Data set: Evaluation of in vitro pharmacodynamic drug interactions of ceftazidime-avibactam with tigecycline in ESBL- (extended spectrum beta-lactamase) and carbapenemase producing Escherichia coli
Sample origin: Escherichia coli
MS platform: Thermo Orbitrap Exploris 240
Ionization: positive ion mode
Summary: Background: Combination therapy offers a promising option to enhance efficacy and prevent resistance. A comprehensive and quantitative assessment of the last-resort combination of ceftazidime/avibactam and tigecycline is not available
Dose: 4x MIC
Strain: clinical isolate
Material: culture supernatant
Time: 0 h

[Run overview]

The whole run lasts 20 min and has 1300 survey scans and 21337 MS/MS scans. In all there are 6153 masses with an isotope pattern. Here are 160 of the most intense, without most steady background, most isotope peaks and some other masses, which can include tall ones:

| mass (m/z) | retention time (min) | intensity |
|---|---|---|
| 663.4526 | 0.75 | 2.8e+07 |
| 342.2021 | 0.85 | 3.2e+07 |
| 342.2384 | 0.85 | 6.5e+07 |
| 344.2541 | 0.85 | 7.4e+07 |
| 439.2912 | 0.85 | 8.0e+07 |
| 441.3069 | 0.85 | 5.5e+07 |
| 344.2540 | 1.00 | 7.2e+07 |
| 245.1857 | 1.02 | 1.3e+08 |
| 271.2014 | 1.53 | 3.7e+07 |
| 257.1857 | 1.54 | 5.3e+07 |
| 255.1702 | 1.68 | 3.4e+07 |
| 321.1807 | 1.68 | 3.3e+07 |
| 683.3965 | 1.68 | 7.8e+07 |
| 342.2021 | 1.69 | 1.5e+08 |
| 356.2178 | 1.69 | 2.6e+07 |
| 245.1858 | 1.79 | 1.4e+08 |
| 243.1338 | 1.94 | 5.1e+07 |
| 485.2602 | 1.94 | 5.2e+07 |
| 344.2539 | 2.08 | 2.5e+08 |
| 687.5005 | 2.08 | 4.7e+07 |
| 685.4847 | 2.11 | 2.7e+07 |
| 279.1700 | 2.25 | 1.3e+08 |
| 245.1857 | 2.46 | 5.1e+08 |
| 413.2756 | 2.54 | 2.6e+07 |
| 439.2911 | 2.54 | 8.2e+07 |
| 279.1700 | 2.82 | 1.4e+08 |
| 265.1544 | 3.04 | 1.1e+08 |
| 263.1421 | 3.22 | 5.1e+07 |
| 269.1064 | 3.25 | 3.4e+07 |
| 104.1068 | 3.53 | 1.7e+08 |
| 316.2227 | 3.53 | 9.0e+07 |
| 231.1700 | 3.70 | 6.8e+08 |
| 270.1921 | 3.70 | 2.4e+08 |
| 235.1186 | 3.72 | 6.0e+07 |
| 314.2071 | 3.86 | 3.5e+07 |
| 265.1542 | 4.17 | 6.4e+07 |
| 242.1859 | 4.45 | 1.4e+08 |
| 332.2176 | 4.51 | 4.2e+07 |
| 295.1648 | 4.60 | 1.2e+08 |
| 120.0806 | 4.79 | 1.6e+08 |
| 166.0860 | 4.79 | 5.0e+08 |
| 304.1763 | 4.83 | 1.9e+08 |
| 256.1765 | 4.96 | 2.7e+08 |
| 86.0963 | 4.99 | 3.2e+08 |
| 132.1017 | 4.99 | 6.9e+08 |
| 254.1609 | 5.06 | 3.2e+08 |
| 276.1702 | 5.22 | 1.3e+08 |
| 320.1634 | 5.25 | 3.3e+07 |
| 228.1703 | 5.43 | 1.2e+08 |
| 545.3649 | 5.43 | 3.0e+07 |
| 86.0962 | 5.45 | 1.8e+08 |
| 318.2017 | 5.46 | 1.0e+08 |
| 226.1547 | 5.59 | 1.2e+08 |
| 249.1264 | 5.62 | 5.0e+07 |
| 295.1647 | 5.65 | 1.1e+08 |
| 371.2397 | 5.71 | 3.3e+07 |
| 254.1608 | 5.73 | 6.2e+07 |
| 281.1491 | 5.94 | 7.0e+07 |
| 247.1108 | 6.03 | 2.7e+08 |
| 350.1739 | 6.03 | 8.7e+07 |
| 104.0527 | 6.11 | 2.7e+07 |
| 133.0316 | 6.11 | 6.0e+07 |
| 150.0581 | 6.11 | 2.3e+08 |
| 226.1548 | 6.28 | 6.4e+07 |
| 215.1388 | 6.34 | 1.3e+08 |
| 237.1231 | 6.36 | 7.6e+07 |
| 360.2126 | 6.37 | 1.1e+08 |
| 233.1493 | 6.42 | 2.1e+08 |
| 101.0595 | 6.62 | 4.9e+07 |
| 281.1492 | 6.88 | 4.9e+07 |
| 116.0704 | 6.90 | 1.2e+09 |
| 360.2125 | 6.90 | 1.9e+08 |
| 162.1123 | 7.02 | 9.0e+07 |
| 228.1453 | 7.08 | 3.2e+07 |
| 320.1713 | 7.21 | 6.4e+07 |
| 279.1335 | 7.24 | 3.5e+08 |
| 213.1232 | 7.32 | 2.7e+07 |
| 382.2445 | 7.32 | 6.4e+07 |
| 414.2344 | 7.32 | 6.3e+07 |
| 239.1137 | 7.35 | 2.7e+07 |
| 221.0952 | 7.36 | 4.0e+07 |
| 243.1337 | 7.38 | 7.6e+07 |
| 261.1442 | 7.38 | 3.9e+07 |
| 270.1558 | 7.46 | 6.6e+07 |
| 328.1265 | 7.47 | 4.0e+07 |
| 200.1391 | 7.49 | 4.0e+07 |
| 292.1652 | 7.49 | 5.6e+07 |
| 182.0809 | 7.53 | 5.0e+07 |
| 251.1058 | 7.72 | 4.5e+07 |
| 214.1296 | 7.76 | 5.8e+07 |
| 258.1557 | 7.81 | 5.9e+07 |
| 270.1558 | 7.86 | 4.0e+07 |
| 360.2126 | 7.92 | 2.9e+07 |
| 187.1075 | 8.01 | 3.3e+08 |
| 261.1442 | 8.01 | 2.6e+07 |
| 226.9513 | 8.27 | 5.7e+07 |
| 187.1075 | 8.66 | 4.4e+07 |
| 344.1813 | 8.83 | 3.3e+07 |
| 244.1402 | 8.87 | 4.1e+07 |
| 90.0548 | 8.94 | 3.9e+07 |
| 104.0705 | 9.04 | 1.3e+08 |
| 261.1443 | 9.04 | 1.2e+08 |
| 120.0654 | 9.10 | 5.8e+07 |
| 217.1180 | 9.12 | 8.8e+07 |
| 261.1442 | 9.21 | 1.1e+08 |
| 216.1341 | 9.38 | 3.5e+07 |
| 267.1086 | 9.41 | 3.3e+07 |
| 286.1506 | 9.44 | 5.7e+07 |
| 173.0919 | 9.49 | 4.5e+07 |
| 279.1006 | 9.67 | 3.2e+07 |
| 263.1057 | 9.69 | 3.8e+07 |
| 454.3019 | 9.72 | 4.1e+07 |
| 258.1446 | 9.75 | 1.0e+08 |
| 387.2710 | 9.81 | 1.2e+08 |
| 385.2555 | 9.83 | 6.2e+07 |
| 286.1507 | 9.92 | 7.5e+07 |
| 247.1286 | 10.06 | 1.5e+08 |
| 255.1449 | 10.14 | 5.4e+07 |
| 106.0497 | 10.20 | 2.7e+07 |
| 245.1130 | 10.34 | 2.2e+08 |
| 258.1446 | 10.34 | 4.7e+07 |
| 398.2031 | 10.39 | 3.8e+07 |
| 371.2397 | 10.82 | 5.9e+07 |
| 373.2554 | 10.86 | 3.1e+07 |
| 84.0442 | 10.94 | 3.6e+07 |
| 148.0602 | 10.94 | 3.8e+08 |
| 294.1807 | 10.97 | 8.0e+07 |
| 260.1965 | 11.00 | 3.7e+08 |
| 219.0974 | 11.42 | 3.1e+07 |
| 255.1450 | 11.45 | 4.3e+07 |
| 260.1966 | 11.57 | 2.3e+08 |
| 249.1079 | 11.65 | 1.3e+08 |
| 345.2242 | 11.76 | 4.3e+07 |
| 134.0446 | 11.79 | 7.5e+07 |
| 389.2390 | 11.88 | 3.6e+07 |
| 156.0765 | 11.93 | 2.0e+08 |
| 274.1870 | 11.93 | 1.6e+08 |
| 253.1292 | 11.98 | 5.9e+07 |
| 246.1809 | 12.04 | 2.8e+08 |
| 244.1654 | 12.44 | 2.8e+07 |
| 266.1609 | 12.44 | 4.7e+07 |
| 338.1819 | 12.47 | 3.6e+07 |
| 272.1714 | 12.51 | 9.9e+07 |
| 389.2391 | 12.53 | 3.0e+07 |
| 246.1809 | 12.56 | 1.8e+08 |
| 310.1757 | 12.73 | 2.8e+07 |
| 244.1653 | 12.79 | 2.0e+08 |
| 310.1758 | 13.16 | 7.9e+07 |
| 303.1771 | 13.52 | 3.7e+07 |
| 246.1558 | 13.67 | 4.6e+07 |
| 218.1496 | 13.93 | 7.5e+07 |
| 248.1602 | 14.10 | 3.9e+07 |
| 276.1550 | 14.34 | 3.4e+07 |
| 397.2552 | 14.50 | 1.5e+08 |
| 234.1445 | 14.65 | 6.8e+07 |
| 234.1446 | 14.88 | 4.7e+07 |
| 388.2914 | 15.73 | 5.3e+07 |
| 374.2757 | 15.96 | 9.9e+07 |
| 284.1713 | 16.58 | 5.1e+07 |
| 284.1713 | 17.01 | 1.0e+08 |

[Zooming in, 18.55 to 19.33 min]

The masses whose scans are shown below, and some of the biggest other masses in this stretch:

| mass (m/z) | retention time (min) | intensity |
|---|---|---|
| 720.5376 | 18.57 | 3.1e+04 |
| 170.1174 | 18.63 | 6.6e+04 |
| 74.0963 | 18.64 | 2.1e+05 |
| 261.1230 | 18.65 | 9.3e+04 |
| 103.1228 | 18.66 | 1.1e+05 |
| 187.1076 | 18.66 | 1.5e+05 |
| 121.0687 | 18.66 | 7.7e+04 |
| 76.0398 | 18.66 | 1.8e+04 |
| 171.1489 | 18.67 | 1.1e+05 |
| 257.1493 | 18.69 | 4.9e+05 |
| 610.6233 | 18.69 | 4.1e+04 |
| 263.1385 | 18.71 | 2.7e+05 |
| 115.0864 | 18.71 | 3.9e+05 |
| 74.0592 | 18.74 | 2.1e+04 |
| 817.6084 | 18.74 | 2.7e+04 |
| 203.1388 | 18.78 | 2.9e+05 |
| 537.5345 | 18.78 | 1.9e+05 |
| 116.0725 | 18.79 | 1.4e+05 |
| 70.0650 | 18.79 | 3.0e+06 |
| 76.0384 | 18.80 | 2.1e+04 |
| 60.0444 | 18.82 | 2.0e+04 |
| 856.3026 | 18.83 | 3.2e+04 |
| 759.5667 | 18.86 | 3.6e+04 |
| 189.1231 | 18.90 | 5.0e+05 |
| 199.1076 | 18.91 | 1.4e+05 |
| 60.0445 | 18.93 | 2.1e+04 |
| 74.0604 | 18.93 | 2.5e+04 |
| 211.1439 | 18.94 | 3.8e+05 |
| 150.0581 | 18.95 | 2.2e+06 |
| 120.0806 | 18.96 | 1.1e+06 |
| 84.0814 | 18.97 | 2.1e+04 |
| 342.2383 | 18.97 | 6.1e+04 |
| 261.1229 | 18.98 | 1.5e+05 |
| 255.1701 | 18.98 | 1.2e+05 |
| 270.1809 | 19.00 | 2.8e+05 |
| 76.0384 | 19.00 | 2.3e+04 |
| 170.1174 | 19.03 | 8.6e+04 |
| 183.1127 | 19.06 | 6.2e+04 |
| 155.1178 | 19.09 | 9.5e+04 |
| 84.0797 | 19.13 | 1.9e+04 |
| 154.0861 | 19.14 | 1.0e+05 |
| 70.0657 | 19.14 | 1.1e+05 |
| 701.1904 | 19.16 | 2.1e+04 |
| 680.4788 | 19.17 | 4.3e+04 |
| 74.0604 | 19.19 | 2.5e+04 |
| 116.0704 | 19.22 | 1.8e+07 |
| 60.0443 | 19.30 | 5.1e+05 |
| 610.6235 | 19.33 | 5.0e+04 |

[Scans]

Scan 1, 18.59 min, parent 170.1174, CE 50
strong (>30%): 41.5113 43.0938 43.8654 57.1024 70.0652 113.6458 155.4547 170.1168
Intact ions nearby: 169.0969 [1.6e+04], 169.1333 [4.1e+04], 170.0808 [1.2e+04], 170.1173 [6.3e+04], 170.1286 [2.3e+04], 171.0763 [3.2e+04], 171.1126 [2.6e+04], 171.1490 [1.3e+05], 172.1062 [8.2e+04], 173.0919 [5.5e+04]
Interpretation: The ion is C9H16NO2+. This scan alone may not settle the call. Much of the strong signal is not assigned to this ion.

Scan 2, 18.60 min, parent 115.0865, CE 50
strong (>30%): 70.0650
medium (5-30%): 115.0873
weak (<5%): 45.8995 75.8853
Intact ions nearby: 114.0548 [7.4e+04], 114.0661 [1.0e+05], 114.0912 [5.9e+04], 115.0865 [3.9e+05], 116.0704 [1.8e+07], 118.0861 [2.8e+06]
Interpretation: C5H11N2O+; most likely C5H10N2O as [M+H]+. No structure assigned.
Peak formulas, by exact mass:
70.0650 C4H8N+ loss of CH3NO
115.0873 precursor
Ranked candidates for C5H10N2O [M+H]+:
prolinamide, NC(=O)C1CCCN1, p=0.32
3-aminopiperidin-2-one, NC1CCCNC1=O, p=0.03
something else, p=0.65

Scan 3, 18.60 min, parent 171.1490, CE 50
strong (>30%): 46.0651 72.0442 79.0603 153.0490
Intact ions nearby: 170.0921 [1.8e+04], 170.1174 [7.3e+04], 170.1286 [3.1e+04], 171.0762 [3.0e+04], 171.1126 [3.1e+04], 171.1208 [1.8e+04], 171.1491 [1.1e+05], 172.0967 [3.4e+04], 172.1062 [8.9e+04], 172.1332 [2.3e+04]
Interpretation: C9H19N2O+; most likely C9H18N2O as [M+H]+. No structure assigned.
Peak formulas, by exact mass:
46.0651 C2H8N+ loss of C7H11NO
72.0442 C3H6NO+ loss of C6H13N

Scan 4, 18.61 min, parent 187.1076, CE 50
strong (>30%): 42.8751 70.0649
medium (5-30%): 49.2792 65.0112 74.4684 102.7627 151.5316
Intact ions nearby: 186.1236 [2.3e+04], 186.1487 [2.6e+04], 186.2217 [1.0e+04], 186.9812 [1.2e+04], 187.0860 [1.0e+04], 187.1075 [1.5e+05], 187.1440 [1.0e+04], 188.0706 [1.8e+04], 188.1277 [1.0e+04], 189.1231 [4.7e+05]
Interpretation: The ion is C8H15N2O3+. This scan alone may not settle the call. Much of the strong signal is not assigned to this ion.

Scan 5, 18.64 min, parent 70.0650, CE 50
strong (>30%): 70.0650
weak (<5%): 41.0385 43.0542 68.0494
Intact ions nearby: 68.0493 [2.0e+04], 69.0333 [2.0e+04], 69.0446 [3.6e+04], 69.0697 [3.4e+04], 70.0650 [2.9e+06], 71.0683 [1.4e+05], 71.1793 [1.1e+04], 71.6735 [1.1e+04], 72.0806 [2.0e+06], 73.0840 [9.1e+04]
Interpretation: The ion is C4H8N+.
Peak formulas, by exact mass:
41.0385 C3H5+ loss of CH3N
43.0542 C3H7+ loss of HCN
70.0650 precursor

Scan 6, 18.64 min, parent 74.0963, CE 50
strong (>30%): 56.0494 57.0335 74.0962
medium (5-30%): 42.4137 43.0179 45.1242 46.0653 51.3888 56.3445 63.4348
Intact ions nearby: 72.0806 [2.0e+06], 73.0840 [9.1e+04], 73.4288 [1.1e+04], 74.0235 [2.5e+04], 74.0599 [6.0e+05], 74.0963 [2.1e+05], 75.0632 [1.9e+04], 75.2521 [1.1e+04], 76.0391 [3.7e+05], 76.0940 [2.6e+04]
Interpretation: Ion formula probably C4H12N+. The spectrum may be mixed.

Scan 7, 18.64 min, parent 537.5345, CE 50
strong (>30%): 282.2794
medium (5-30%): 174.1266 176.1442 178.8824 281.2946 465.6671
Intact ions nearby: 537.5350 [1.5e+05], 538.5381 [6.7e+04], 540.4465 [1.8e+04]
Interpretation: Ion formula probably C34H69N2O2+.
Peak formulas, by exact mass:
174.1266 C12H16N+
176.1442 C12H18N+
281.2946 C18H37N2+
282.2794 C18H36NO+
Ranked candidates for C34H68N2O2 [M+H]+:
N-[2-(hexadecanoylamino)ethyl]hexadecanamide, CCCCCCCCCCCCCCCC(=O)NCCNC(=O)CCCCCCCCCCCCCCC, p=0.46
2-hexyl-N-[2-(2-hexyldecanoylamino)ethyl]decanamide, CCCCCCCCC(CCCCCC)C(=O)NCCNC(=O)C(CCCCCC)CCCCCCCC, p=0.05
something else, p=0.49

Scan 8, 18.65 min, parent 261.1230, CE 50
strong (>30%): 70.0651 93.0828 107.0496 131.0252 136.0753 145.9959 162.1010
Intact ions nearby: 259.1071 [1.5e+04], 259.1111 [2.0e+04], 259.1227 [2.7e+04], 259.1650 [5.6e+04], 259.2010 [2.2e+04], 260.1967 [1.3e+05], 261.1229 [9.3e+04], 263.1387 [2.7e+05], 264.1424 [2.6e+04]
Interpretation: Tentatively cyclo(tyrosyl-prolyl), O=C1NC(Cc2ccc(O)cc2)C(=O)N2CCCC12 or a related isomer (C14H16N2O3, [M+H]+).
Peak formulas, by exact mass:
70.0651 C4H8N+ loss of C10H9NO3
107.0496 C7H7O+ loss of C7H10N2O2
136.0753 C8H10NO+ loss of C6H7NO2

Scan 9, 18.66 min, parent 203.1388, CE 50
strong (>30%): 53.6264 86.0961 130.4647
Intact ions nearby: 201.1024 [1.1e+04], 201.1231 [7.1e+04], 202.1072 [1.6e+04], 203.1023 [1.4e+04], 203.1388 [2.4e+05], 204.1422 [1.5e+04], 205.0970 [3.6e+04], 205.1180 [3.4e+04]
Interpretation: The ion is C9H19N2O3+. This scan alone may not settle the call. Much of the strong signal is not assigned to this ion.

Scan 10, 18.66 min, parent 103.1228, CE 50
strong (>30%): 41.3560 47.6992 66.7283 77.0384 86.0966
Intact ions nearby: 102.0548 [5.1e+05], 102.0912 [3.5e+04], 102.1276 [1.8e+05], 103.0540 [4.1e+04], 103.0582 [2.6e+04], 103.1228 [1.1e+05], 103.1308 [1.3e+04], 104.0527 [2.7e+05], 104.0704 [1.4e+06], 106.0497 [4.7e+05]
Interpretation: [M+H]+ of C5H14N2, probably Cadaverine, NCCCCCN.

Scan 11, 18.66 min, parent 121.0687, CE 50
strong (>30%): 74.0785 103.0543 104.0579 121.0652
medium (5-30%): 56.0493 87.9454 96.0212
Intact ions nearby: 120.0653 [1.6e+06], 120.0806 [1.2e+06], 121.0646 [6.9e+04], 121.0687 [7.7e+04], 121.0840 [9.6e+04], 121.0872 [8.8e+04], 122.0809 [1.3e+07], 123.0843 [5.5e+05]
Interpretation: The ion is C4H10NO3+. What was isolated is the M+1 isotope of that ion. The spectrum may be mixed.

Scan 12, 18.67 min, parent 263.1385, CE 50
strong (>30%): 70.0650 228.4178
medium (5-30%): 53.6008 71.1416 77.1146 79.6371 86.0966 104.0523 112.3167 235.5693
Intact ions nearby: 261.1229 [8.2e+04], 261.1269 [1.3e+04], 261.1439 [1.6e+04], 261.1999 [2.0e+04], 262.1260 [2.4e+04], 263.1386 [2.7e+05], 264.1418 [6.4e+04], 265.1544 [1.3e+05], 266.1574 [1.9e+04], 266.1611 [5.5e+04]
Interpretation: C14H19N2O3+; most likely C14H18N2O3 as [M+H]+. No structure assigned. This scan alone may not settle the call.
Peak formulas, by exact mass:
70.0650 C4H8N+ loss of C10H11NO3
86.0966 C5H12N+ loss of C9H7NO3
Ranked candidates for C14H18N2O3 [M+H]+:
Prolylyphenylalanine, O=C(O)C(Cc1ccccc1)NC(=O)C1CCCN1, p=0.29
something else, p=0.71

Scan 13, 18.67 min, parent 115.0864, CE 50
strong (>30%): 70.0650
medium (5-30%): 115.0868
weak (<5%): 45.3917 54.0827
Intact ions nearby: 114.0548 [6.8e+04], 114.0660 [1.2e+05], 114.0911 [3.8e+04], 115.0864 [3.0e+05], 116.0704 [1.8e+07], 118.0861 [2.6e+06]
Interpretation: The ion is C5H11N2O+. Class: Carboxylic acids and derivatives. This scan alone may not settle the call.
Peak formulas, by exact mass:
70.0650 C4H8N+ loss of CH3NO
115.0868 precursor

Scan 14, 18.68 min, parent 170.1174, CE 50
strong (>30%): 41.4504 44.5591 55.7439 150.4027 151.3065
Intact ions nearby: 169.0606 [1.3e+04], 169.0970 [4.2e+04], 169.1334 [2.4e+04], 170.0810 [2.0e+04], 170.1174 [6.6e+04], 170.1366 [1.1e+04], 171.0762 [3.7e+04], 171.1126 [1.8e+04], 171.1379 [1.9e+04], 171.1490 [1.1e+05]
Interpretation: The ion is C9H16NO2+. This scan alone may not settle the call. Much of the strong signal is not assigned to this ion.

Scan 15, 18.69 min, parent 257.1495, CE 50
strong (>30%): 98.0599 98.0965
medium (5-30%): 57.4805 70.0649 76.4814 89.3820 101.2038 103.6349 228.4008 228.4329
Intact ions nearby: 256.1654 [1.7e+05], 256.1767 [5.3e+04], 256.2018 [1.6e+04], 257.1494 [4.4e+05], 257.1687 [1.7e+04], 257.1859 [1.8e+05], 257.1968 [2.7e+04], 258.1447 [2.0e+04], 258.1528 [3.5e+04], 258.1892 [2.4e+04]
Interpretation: C12H21N2O4+; most likely C12H20N2O4 as [M+H]+. No structure assigned.
Peak formulas, by exact mass:
70.0649 C4H8N+ loss of C8H13NO4
98.0599 C5H8NO+ loss of C7H13NO3
98.0965 C6H12N+ loss of C6H9NO4
Ranked candidates for C12H20N2O4 [M+H]+:
CCC(C)C(NC(=O)CN1CCCC1=O)C(=O)O, p=0.10
CC(C)CC(NC(=O)C1CCCN1C=O)C(=O)O (in silico), p=0.06
CCC(C)C(NC(=O)C1CCCN1C=O)C(=O)O (in silico), p=0.05
CC(C)CC(NC(=O)CN1CCCC1=O)C(=O)O, p=0.03
something else, p=0.76

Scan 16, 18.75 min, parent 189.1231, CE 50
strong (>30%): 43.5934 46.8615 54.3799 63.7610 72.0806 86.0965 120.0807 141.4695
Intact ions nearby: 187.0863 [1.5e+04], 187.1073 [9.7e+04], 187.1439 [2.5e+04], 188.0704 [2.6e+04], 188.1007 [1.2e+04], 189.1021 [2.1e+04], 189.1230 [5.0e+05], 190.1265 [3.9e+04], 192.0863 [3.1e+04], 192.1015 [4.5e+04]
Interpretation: C8H17N2O3+; most likely C8H16N2O3 as [M+H]+. No structure assigned. Much of the strong signal is not assigned to this ion.

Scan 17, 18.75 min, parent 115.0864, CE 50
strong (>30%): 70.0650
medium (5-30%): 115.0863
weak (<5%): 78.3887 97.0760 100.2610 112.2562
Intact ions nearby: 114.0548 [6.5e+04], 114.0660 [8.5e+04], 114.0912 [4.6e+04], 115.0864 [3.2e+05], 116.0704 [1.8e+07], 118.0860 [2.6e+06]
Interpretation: The ion is C5H11N2O+.
Peak formulas, by exact mass:
70.0650 C4H8N+ loss of CH3NO
97.0760 C5H9N2+ loss of H2O
115.0863 precursor
Ranked candidates:
3-aminopiperidin-2-one, NC1CCCNC1=O as [M+H]+, p=0.27
Ornithine, NCCCC(N)C(=O)O as [M+H-H2O]+, p=0.27
prolinamide, NC(=O)C1CCCN1 as [M+H]+, p=0.07
something else, p=0.39

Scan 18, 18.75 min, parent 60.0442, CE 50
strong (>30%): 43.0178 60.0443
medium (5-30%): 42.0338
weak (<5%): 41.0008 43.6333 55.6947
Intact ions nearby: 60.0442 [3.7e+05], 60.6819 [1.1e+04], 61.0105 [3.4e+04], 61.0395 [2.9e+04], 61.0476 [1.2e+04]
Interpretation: Tentatively Acetamide, CC(N)=O or a related isomer (C2H5NO, [M+H]+).
Peak formulas, by exact mass:
42.0338 C2H4N+ loss of H2O
43.0178 C2H3O+ loss of NH3
60.0443 precursor
Ranked candidates for C2H5NO [M+H]+:
Acetamide, CC(N)=O, p=0.46
something else, p=0.54

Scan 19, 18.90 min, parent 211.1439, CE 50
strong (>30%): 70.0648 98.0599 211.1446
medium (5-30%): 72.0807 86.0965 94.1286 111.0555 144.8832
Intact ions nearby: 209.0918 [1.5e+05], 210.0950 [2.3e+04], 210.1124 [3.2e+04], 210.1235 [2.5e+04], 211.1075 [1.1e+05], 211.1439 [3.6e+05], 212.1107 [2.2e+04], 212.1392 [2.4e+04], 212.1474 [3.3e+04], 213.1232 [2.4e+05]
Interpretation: The ion is C11H19N2O2+. Class: Carboxylic acids and derivatives.
Peak formulas, by exact mass:
70.0648 C4H8N+ loss of C7H11NO2
72.0807 C4H10N+ loss of C7H9NO2
86.0965 C5H12N+ loss of C6H7NO2
98.0599 C5H8NO+ loss of C6H11NO
111.0555 C5H7N2O+ loss of C6H12O
211.1446 precursor

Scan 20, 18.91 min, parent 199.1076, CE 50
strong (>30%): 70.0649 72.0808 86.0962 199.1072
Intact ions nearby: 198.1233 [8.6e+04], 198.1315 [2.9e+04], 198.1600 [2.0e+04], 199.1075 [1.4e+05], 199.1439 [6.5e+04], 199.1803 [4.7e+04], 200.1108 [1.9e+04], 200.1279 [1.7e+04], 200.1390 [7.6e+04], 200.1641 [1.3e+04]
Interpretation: The ion is C9H15N2O3+.
Peak formulas, by exact mass:
70.0649 C4H8N+ loss of C5H7NO3
72.0808 C4H10N+ loss of C5H5NO3
86.0962 C5H12N+ loss of C4H3NO3
199.1072 precursor

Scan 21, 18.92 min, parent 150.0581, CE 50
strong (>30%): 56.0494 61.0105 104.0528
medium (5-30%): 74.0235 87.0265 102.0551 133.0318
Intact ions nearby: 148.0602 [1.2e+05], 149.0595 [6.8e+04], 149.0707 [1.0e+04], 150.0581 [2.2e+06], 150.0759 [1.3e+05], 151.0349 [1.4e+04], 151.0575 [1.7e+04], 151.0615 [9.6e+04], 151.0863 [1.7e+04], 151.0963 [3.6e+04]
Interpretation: [M+H]+, C5H11NO2S, CSCCC(N)C(=O)O, Methionine [level 2] A positional isomer or stereoisomer could give the same spectrum.
Peak formulas, by exact mass:
56.0494 C3H6N+ loss of C2H6O2S
61.0105 C2H5S+ loss of C3H7NO2
74.0235 C2H4NO2+ loss of C3H8S
87.0265 C4H7S+ loss of CH5NO2
102.0551 C4H8NO2+ loss of CH4S
104.0528 C4H10NS+ loss of CH2O2
133.0318 C5H9O2S+ loss of NH3

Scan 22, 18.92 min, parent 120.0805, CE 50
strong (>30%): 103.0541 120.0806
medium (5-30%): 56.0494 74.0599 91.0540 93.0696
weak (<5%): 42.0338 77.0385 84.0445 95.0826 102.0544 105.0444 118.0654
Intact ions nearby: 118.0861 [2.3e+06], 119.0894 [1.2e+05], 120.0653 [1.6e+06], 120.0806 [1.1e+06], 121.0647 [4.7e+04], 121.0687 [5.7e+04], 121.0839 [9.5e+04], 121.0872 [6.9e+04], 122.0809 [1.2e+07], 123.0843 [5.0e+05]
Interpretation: The ion is C8H10N+. Possibly formed in the source.
Peak formulas, by exact mass:
42.0338 C2H4N+ loss of C6H6
56.0494 C3H6N+ loss of C5H4
77.0385 C6H5+ loss of C2H5N
91.0540 C7H7+ loss of CH3N
93.0696 C7H9+ loss of HCN
103.0541 C8H7+ loss of NH3
120.0806 precursor

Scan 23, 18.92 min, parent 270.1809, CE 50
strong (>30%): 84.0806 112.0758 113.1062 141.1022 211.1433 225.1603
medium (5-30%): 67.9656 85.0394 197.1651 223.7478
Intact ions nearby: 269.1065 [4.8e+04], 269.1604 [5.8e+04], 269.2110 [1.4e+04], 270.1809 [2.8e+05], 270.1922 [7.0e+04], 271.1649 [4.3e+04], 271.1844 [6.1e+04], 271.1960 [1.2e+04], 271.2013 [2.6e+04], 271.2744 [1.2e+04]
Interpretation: The ion is C13H24N3O3+.
Peak formulas, by exact mass:
84.0806 C5H10N+ loss of C8H14N2O3
85.0394 C3H5N2O+ loss of C10H19NO2
112.0758 C6H10NO+ loss of C7H14N2O2
141.1022 C7H13N2O+ loss of C6H11NO2
197.1651 C11H21N2O+ loss of C2H3NO2
211.1433 C11H19N2O2+ loss of C2H5NO
225.1603 C12H21N2O2+ loss of CH3NO

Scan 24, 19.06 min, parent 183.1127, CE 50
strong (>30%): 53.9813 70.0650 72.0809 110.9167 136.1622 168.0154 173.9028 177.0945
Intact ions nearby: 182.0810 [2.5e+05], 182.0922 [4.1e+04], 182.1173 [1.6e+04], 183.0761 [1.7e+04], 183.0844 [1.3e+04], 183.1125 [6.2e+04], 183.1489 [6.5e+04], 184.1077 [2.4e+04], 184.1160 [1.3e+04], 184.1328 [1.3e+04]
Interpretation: Ion formula probably C9H15N2O2+. Much of the strong signal is not assigned to this ion. The spectrum may be mixed.

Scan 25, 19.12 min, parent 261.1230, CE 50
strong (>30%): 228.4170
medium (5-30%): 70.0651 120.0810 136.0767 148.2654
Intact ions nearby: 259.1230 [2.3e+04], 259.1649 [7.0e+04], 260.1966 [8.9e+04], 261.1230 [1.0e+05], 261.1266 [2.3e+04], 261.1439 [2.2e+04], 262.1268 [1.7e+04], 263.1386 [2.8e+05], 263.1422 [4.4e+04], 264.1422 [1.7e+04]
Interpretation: The ion is C14H17N2O3+. Much of the strong signal is not assigned to this ion.

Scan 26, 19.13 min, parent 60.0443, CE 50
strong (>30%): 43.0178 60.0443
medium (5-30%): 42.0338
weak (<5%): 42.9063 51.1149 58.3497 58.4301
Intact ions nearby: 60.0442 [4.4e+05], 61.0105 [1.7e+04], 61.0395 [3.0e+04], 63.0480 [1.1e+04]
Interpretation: The ion is C2H6NO+.
Peak formulas, by exact mass:
42.0338 C2H4N+ loss of H2O
43.0178 C2H3O+ loss of NH3
60.0443 precursor

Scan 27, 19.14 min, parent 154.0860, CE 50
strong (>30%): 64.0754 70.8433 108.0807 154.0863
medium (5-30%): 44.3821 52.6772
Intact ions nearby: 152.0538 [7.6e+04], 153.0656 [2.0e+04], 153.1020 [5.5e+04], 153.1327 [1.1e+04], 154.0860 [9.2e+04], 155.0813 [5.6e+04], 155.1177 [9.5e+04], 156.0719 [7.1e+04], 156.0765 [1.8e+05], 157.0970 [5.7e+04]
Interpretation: The ion is C8H12NO2+. This scan alone may not settle the call.

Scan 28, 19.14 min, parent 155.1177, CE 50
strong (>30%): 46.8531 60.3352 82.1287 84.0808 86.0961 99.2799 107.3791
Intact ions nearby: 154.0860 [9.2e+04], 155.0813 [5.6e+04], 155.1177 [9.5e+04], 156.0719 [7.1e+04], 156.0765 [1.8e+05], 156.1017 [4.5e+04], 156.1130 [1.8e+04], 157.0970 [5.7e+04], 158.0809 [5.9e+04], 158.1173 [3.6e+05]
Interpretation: The ion is C8H15N2O+. Much of the strong signal is not assigned to this ion.

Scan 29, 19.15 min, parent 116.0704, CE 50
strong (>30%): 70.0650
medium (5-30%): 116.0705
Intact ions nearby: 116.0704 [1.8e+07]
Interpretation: [M+H]+ of C5H9NO2, probably Proline, O=C(O)C1CCCN1. This scan alone may not settle the call.
Peak formulas, by exact mass:
70.0650 C4H8N+ pyrrolinium (proline/pyrrolidine immonium)
116.0705 precursor
Ranked candidates for C5H9NO2 [M+H]+:
Proline, O=C(O)C1CCCN1, p=0.84
something else, p=0.16

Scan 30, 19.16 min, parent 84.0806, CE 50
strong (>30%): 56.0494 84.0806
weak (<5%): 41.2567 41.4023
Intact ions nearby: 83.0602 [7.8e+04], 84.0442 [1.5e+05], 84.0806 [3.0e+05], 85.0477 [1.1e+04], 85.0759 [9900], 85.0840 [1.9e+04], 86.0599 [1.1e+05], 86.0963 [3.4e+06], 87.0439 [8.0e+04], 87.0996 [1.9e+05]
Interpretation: C5H10N+; most likely C5H9N as [M+H]+. No structure assigned. This scan alone may not settle the call.
Peak formulas, by exact mass:
56.0494 C3H6N+ loss of C2H4
84.0806 precursor
Ranked candidates for C5H9N [M+H]+:
Pentanenitrile, CCCCC#N, p=0.13
something else, p=0.87

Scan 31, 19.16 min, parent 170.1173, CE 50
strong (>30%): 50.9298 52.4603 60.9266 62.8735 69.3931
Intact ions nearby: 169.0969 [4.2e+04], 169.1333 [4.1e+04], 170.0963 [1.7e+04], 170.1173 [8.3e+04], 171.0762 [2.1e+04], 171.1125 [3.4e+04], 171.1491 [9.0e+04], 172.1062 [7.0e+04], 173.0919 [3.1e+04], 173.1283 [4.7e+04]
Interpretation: The ion is C9H16NO2+. This scan alone may not settle the call. Much of the strong signal is not assigned to this ion.

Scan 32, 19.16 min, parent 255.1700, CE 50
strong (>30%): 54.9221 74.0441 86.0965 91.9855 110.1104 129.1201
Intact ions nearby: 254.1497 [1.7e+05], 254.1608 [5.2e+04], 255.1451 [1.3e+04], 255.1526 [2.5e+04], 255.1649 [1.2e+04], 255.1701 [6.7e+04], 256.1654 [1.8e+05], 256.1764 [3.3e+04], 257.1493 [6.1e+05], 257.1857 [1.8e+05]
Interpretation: Ion formula probably C13H23N2O3+. This scan alone may not settle the call. Much of the strong signal is not assigned to this ion.

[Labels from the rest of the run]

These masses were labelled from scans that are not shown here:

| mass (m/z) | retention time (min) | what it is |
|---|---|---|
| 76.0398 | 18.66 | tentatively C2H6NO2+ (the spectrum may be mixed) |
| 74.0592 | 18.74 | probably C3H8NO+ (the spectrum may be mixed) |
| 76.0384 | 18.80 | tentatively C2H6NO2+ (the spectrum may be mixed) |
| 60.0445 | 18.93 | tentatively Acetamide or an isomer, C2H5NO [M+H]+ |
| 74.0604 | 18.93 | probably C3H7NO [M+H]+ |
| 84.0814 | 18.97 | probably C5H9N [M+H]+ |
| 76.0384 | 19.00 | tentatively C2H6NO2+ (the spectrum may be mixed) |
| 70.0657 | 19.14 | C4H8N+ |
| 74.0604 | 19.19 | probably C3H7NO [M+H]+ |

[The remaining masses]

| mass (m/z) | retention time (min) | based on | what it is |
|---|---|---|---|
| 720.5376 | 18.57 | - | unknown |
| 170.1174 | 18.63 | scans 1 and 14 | probably C9H16NO2+ (the spectrum may be mixed) |
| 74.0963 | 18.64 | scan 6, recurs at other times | tentatively C4H12N+ (the spectrum may be mixed) (perhaps background, or a peak's tail) |
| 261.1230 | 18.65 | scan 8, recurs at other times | tentatively cyclo(tyrosyl-prolyl) or an isomer, C14H16N2O3 [M+H]+ (perhaps background, or a peak's tail) |
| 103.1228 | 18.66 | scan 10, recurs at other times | likely Cadaverine, C5H14N2 [M+H]+ (perhaps background, or a peak's tail) |
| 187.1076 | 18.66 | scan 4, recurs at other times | probably C8H15N2O3+ (the spectrum may be mixed) (perhaps background, or a peak's tail) |
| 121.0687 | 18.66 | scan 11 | perhaps an isotope peak of C4H10NO3+ |
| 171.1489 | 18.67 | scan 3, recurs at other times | probably C9H18N2O [M+H]+ (perhaps background, or a peak's tail) |
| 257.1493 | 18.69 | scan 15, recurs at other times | probably C12H20N2O4 [M+H]+ (perhaps background, or a peak's tail) |
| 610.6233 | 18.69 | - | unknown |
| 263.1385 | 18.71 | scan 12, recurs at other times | probably C14H18N2O3 [M+H]+ (perhaps background, or a peak's tail) |
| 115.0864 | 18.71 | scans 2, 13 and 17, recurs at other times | probably C5H10N2O [M+H]+ (perhaps background, or a peak's tail) |
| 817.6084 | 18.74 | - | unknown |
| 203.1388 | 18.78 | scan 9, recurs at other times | probably C9H19N2O3+ (the spectrum may be mixed) (perhaps background, or a peak's tail) |
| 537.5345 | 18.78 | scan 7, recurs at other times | tentatively C34H69N2O2+ (perhaps background, or a peak's tail) |
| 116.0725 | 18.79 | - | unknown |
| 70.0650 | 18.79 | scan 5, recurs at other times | C4H8N+ (perhaps background, or a peak's tail) |
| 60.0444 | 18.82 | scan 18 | tentatively Acetamide or an isomer, C2H5NO [M+H]+ |
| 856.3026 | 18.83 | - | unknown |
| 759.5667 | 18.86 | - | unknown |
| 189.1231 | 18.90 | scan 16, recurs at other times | probably C8H16N2O3 [M+H]+ (the spectrum may be mixed) (perhaps background, or a peak's tail) |
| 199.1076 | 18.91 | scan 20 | C9H15N2O3+ |
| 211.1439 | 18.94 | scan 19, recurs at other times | C11H19N2O2+ (perhaps background, or a peak's tail) |
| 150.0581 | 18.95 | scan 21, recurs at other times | putatively Methionine, C5H11NO2S [M+H]+ (perhaps background, or a peak's tail) |
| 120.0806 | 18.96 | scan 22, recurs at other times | C8H10N+ (perhaps background, or a peak's tail) |
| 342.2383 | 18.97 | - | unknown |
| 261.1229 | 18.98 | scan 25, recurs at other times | probably C14H17N2O3+ (the spectrum may be mixed) (perhaps background, or a peak's tail) |
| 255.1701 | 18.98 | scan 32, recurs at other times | tentatively C13H23N2O3+ (the spectrum may be mixed) (perhaps background, or a peak's tail) |
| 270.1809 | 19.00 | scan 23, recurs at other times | C13H24N3O3+ (perhaps background, or a peak's tail) |
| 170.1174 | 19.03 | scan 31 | probably C9H16NO2+ (the spectrum may be mixed) |
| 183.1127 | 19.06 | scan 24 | tentatively C9H15N2O2+ (the spectrum may be mixed) |
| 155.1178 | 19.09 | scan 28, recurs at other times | probably C8H15N2O+ (the spectrum may be mixed) (perhaps background, or a peak's tail) |
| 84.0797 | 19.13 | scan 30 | probably C5H9N [M+H]+ |
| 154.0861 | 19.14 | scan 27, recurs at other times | probably C8H12NO2+ (perhaps background, or a peak's tail) |
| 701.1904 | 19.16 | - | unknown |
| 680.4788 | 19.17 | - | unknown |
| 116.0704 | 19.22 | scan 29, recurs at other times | likely Proline, C5H9NO2 [M+H]+ (perhaps background, or a peak's tail) |
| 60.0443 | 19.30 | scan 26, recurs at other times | C2H6NO+ (perhaps background, or a peak's tail) |
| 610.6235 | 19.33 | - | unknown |